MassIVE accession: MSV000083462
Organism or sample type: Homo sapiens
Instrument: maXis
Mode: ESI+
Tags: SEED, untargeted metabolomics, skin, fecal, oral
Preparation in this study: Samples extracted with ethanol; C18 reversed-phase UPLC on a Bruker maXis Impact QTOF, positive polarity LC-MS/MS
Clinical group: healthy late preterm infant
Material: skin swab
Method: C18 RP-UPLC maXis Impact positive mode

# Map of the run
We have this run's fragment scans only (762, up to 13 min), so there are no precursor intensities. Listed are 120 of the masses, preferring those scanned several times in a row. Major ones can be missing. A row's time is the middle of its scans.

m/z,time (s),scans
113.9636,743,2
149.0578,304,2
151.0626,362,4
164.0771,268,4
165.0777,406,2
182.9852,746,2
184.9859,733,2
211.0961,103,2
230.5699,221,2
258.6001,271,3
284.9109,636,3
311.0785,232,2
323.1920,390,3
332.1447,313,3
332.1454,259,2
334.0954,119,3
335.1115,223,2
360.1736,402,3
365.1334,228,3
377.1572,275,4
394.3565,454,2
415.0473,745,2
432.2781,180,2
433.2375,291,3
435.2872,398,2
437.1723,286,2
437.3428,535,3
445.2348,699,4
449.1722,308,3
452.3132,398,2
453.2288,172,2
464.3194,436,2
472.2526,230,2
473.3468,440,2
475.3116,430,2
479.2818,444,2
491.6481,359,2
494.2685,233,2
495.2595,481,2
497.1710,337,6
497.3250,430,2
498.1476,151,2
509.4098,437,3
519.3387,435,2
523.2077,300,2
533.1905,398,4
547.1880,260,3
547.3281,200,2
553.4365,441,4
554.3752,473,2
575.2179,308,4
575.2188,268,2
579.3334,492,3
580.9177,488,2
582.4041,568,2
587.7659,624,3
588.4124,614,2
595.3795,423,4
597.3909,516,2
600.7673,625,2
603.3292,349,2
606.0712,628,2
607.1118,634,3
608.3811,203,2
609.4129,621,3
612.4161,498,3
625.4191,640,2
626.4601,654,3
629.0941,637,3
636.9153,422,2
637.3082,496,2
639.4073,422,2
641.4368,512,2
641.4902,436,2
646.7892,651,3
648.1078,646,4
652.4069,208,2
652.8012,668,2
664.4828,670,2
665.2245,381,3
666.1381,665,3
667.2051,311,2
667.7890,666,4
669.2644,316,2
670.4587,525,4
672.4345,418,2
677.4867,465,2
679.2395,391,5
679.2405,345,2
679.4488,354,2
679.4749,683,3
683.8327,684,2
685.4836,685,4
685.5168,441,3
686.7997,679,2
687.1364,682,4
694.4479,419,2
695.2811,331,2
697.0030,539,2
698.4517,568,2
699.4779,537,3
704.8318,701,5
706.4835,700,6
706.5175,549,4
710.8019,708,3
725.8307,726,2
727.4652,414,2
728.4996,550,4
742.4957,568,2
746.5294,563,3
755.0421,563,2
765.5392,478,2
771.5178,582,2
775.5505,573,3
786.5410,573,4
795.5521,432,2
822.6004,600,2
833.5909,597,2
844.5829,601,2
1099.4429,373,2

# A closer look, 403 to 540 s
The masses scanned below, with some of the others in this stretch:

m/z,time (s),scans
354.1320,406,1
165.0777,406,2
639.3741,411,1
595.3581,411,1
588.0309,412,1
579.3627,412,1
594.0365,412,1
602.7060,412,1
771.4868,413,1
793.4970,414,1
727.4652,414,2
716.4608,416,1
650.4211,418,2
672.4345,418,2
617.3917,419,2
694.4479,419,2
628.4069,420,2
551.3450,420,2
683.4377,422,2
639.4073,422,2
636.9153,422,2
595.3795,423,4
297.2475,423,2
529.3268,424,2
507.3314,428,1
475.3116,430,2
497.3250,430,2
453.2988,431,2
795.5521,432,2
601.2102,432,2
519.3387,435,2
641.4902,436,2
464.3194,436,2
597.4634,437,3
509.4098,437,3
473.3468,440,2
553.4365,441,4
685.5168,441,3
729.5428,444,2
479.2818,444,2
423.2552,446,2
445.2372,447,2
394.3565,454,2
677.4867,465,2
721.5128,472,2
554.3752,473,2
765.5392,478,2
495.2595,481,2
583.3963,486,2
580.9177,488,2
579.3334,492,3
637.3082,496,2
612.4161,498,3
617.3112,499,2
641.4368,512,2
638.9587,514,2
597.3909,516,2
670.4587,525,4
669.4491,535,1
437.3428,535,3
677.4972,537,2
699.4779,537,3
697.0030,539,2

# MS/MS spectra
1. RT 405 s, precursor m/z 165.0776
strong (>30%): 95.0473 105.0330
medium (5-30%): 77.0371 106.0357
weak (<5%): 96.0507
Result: Formula candidates: C7H9N4O+ 0.86. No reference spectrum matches.

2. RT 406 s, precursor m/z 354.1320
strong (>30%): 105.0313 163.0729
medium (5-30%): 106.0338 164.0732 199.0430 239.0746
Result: Tentative composition C18H21NNaO5+. Another ion of the same compound would help confirm this.
Peak assignments: 163.0729 C8H12NaO2+; 105.0313 C5H6NaO+

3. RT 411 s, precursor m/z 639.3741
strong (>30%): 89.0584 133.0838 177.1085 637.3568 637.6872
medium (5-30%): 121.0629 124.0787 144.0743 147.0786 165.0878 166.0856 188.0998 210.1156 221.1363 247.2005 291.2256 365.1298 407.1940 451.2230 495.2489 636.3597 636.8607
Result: Low-mass fragments fit 89.0584 C4H9O2+. No confident formula. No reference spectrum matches.

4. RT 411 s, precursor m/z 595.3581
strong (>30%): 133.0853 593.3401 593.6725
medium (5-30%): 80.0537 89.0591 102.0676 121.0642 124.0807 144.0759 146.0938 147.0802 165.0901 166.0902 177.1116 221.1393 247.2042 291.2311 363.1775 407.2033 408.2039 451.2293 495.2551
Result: Low-mass fragments fit 89.0591 C4H9O2+. No confident formula. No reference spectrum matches.

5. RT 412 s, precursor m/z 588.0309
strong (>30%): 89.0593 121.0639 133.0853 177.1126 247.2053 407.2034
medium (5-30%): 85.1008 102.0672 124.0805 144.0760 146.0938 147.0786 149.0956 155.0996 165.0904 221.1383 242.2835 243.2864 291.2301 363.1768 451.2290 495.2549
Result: Low-mass fragments fit 89.0593 C4H9O2+, 85.1008 C6H13+. No confident formula. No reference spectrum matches.

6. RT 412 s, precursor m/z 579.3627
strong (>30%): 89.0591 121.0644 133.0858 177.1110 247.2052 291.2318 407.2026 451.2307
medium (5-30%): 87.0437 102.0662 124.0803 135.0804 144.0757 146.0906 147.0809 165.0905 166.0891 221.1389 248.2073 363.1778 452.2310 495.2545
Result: Low-mass fragments fit 89.0591 C4H9O2+, 87.0437 C4H7O2+. No confident formula. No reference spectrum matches.

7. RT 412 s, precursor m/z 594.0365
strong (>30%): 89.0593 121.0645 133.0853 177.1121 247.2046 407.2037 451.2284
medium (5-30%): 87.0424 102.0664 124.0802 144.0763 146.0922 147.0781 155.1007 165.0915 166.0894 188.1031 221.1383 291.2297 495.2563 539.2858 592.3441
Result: Low-mass fragments fit 89.0593 C4H9O2+, 87.0424 C4H7O2+. No confident formula. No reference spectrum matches.

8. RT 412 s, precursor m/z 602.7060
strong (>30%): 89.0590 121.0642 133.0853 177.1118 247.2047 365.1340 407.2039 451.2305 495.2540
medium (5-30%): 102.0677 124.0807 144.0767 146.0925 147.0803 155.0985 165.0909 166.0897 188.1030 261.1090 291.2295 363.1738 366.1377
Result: Low-mass fragments fit 89.0590 C4H9O2+. No confident formula. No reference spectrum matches.

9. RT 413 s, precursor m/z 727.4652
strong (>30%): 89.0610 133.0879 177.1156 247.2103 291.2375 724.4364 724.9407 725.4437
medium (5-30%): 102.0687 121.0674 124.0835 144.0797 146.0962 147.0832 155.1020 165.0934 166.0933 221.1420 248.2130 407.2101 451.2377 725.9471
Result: Low-mass fragments fit 89.0610 C4H9O2+. No confident formula. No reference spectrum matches.

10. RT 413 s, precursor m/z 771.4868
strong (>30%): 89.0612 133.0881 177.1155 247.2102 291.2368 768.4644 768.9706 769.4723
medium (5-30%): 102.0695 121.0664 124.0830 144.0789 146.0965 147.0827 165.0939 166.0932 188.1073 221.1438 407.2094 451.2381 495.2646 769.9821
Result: Low-mass fragments fit 89.0612 C4H9O2+. No confident formula. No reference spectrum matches.

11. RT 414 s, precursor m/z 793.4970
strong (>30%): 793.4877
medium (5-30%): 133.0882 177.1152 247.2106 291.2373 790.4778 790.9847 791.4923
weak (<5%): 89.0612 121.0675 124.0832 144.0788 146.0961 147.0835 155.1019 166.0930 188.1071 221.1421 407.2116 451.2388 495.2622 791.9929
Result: Low-mass fragments fit 89.0612 C4H9O2+. No confident formula. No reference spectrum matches.

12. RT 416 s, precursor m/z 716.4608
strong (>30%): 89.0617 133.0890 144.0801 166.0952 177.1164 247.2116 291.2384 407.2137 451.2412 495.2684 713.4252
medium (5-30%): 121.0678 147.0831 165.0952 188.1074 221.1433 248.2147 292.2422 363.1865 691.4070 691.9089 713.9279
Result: Low-mass fragments fit 89.0617 C4H9O2+. No confident formula. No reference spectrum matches.

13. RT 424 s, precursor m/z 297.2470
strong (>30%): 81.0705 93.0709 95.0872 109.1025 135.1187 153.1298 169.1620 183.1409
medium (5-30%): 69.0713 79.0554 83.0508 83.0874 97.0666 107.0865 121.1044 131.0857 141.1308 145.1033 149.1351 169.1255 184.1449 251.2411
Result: Mass differences fit CH2O2 to 251.2411. Low-mass fragments fit 135.1187 C10H15+, 109.1025 C8H13+, 97.0666 C6H9O+, 95.0872 C7H11+, 93.0709 C7H9+, 83.0874 C6H11+, 81.0705 C6H9+, 79.0554 C6H7+, 69.0713 C5H9+. No confident formula. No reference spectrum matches.

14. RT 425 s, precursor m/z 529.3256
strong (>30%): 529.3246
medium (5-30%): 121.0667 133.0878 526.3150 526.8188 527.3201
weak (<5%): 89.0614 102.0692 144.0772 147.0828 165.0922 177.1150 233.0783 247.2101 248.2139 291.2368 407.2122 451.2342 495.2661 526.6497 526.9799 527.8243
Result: Ion formula C26H51NaO7P+; adduct and structure open. Another ion of the same compound would help confirm this.

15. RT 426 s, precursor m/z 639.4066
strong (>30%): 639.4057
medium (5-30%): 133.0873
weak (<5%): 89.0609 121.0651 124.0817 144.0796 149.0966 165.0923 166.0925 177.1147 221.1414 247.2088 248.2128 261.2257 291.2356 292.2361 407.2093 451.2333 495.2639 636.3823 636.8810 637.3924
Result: [M+Na]+ of C33H60O10; best candidate, uncertain: Nonoxynol-9, CCCCCCCCCc1ccc(OCCOCCOCCOCCOCCOCCOCCOCCOCCO)cc1. Class: Phenol ethers. A better scan would help confirm this.
Peak assignments: 639.4057 precursor; 451.2333 C22H36NaO8+; 407.2093 C20H32NaO7+; 291.2356 C19H31O2+; 247.2088 C17H27O+; 221.1414 C10H21O5+; 165.0923 C10H13O2+; 149.0966 C10H13O+; 133.0873 C6H13O3+; 121.0651 C8H9O+; 89.0609 C4H9O2+
Candidates for C33H60O10 [M+Na]+, with the chance of each: Nonoxynol-9, CCCCCCCCCc1ccc(OCCOCCOCCOCCOCCOCCOCCOCCOCCO)cc1, p=0.60; CCC(C)CC(C)(CC)c1ccc(OCCOCCOCCOCCOCCOCCOCCOCCOCCO)cc1, p=0.04; not listed, p=0.36

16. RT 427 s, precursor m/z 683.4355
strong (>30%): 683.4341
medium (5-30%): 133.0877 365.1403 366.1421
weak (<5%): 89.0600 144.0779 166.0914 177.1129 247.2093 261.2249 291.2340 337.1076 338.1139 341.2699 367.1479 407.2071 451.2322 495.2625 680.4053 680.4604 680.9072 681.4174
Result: Tentative composition C35H64NaO11+.

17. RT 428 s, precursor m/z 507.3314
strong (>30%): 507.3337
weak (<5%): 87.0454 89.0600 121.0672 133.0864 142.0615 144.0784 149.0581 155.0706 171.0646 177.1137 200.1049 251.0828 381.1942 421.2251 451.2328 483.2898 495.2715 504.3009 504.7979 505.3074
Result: Low-mass fragments fit 89.0600 C4H9O2+, 87.0454 C4H7O2+. No confident formula. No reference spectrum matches.

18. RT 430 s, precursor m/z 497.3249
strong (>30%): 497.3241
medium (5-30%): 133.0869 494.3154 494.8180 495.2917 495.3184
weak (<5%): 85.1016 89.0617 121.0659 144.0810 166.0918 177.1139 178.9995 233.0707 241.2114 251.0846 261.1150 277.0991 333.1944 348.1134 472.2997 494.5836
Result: Low-mass fragments fit 89.0617 C4H9O2+, 85.1016 C6H13+. No confident formula. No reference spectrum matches.

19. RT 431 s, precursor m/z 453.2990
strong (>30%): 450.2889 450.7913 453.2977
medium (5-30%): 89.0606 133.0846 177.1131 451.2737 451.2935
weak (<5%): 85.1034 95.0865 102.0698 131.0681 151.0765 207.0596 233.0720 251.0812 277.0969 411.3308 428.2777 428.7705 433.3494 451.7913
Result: Tentative composition C27H42NaO4+. Another ion of the same compound would help confirm this.

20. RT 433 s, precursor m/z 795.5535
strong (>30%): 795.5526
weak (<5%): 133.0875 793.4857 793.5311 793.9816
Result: Tentative composition C39H80NaO14+. Another ion of the same compound would help confirm this.

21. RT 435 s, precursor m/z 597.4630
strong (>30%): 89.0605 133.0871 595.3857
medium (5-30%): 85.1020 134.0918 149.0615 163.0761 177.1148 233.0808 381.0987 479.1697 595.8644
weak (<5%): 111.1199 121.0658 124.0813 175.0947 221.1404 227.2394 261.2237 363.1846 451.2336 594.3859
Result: Tentative composition C31H65O10+. A better scan would help confirm this. Much of the strong signal is not assigned to this ion.

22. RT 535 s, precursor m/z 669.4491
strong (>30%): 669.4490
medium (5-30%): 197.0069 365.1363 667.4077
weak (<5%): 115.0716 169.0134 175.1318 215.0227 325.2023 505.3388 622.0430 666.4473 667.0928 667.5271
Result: Ion formula C35H67NaO8P+; adduct and structure open. Another ion of the same compound would help confirm this.

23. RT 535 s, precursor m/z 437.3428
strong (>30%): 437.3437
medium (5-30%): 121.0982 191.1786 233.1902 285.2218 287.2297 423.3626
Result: Ion formula C30H45O2+; adduct and structure open. A better scan would help confirm this.

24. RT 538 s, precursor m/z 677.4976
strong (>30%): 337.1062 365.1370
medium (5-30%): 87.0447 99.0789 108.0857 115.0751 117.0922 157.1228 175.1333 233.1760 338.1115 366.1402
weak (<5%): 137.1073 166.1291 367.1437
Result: Low-mass fragments fit 87.0447 C4H7O2+. Formula candidates: C38H70NaO8+ 0.14. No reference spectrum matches.

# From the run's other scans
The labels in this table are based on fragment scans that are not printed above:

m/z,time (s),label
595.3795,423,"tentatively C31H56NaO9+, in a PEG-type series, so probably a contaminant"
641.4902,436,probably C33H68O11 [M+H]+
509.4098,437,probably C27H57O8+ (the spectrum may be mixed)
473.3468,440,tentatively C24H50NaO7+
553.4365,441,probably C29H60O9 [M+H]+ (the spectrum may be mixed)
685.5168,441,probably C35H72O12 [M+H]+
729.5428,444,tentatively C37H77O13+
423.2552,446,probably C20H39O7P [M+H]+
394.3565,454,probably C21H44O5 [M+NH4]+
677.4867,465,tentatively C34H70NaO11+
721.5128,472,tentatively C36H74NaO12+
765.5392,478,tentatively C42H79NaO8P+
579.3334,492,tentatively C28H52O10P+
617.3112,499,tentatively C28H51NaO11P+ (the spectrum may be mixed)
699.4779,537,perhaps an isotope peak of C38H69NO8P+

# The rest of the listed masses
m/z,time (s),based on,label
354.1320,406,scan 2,tentatively C18H21NNaO5+
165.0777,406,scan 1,unknown
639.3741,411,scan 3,unknown
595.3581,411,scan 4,unknown
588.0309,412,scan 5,unknown
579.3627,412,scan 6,unknown
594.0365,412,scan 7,unknown
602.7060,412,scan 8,unknown
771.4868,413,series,"likely an ethoxylated polymer, one of a series 44.026 Da apart in neutral mass"
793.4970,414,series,"likely an ethoxylated polymer, one of a series 44.026 Da apart in neutral mass"
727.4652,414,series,"likely an ethoxylated polymer, one of a series 44.026 Da apart in neutral mass"
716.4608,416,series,"likely an ethoxylated polymer, one of a series 44.026 Da apart in neutral mass"
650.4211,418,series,"likely an ethoxylated polymer, one of a series 44.026 Da apart in neutral mass"
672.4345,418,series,"likely an ethoxylated polymer, one of a series 44.026 Da apart in neutral mass"
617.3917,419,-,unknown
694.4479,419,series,"likely an ethoxylated polymer, one of a series 44.026 Da apart in neutral mass"
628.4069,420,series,"likely an ethoxylated polymer, one of a series 44.026 Da apart in neutral mass"
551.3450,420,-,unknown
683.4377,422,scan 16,"tentatively C35H64NaO11+, in a PEG-type series, so probably a contaminant"
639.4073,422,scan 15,"tentatively Nonoxynol-9, C33H60O10 [M+Na]+, usually a lab contaminant"
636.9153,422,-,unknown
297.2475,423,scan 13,unknown
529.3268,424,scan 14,probably C26H51NaO7P+
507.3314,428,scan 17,unknown
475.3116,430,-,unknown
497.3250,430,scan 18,unknown
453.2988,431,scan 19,tentatively C27H42NaO4+
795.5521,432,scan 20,tentatively C39H80NaO14+
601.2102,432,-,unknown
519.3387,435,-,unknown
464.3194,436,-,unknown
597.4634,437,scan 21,tentatively C31H65O10+ (the spectrum may be mixed)
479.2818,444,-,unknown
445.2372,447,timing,probably [M+Na]+ of the molecule that gives 423.2552 (C20H39O7P)
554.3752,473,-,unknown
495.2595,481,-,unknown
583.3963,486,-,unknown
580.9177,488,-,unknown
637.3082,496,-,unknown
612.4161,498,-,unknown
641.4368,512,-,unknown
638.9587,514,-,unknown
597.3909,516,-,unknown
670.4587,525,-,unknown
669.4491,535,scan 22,probably C35H67NaO8P+
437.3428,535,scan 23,probably C30H45O2+
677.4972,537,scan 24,unknown
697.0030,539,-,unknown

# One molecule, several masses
- At 446 s, 2 masses probably come from one molecule, C20H39O7P: 423.2552 [M+H]+ and 445.2372 [M+Na]+.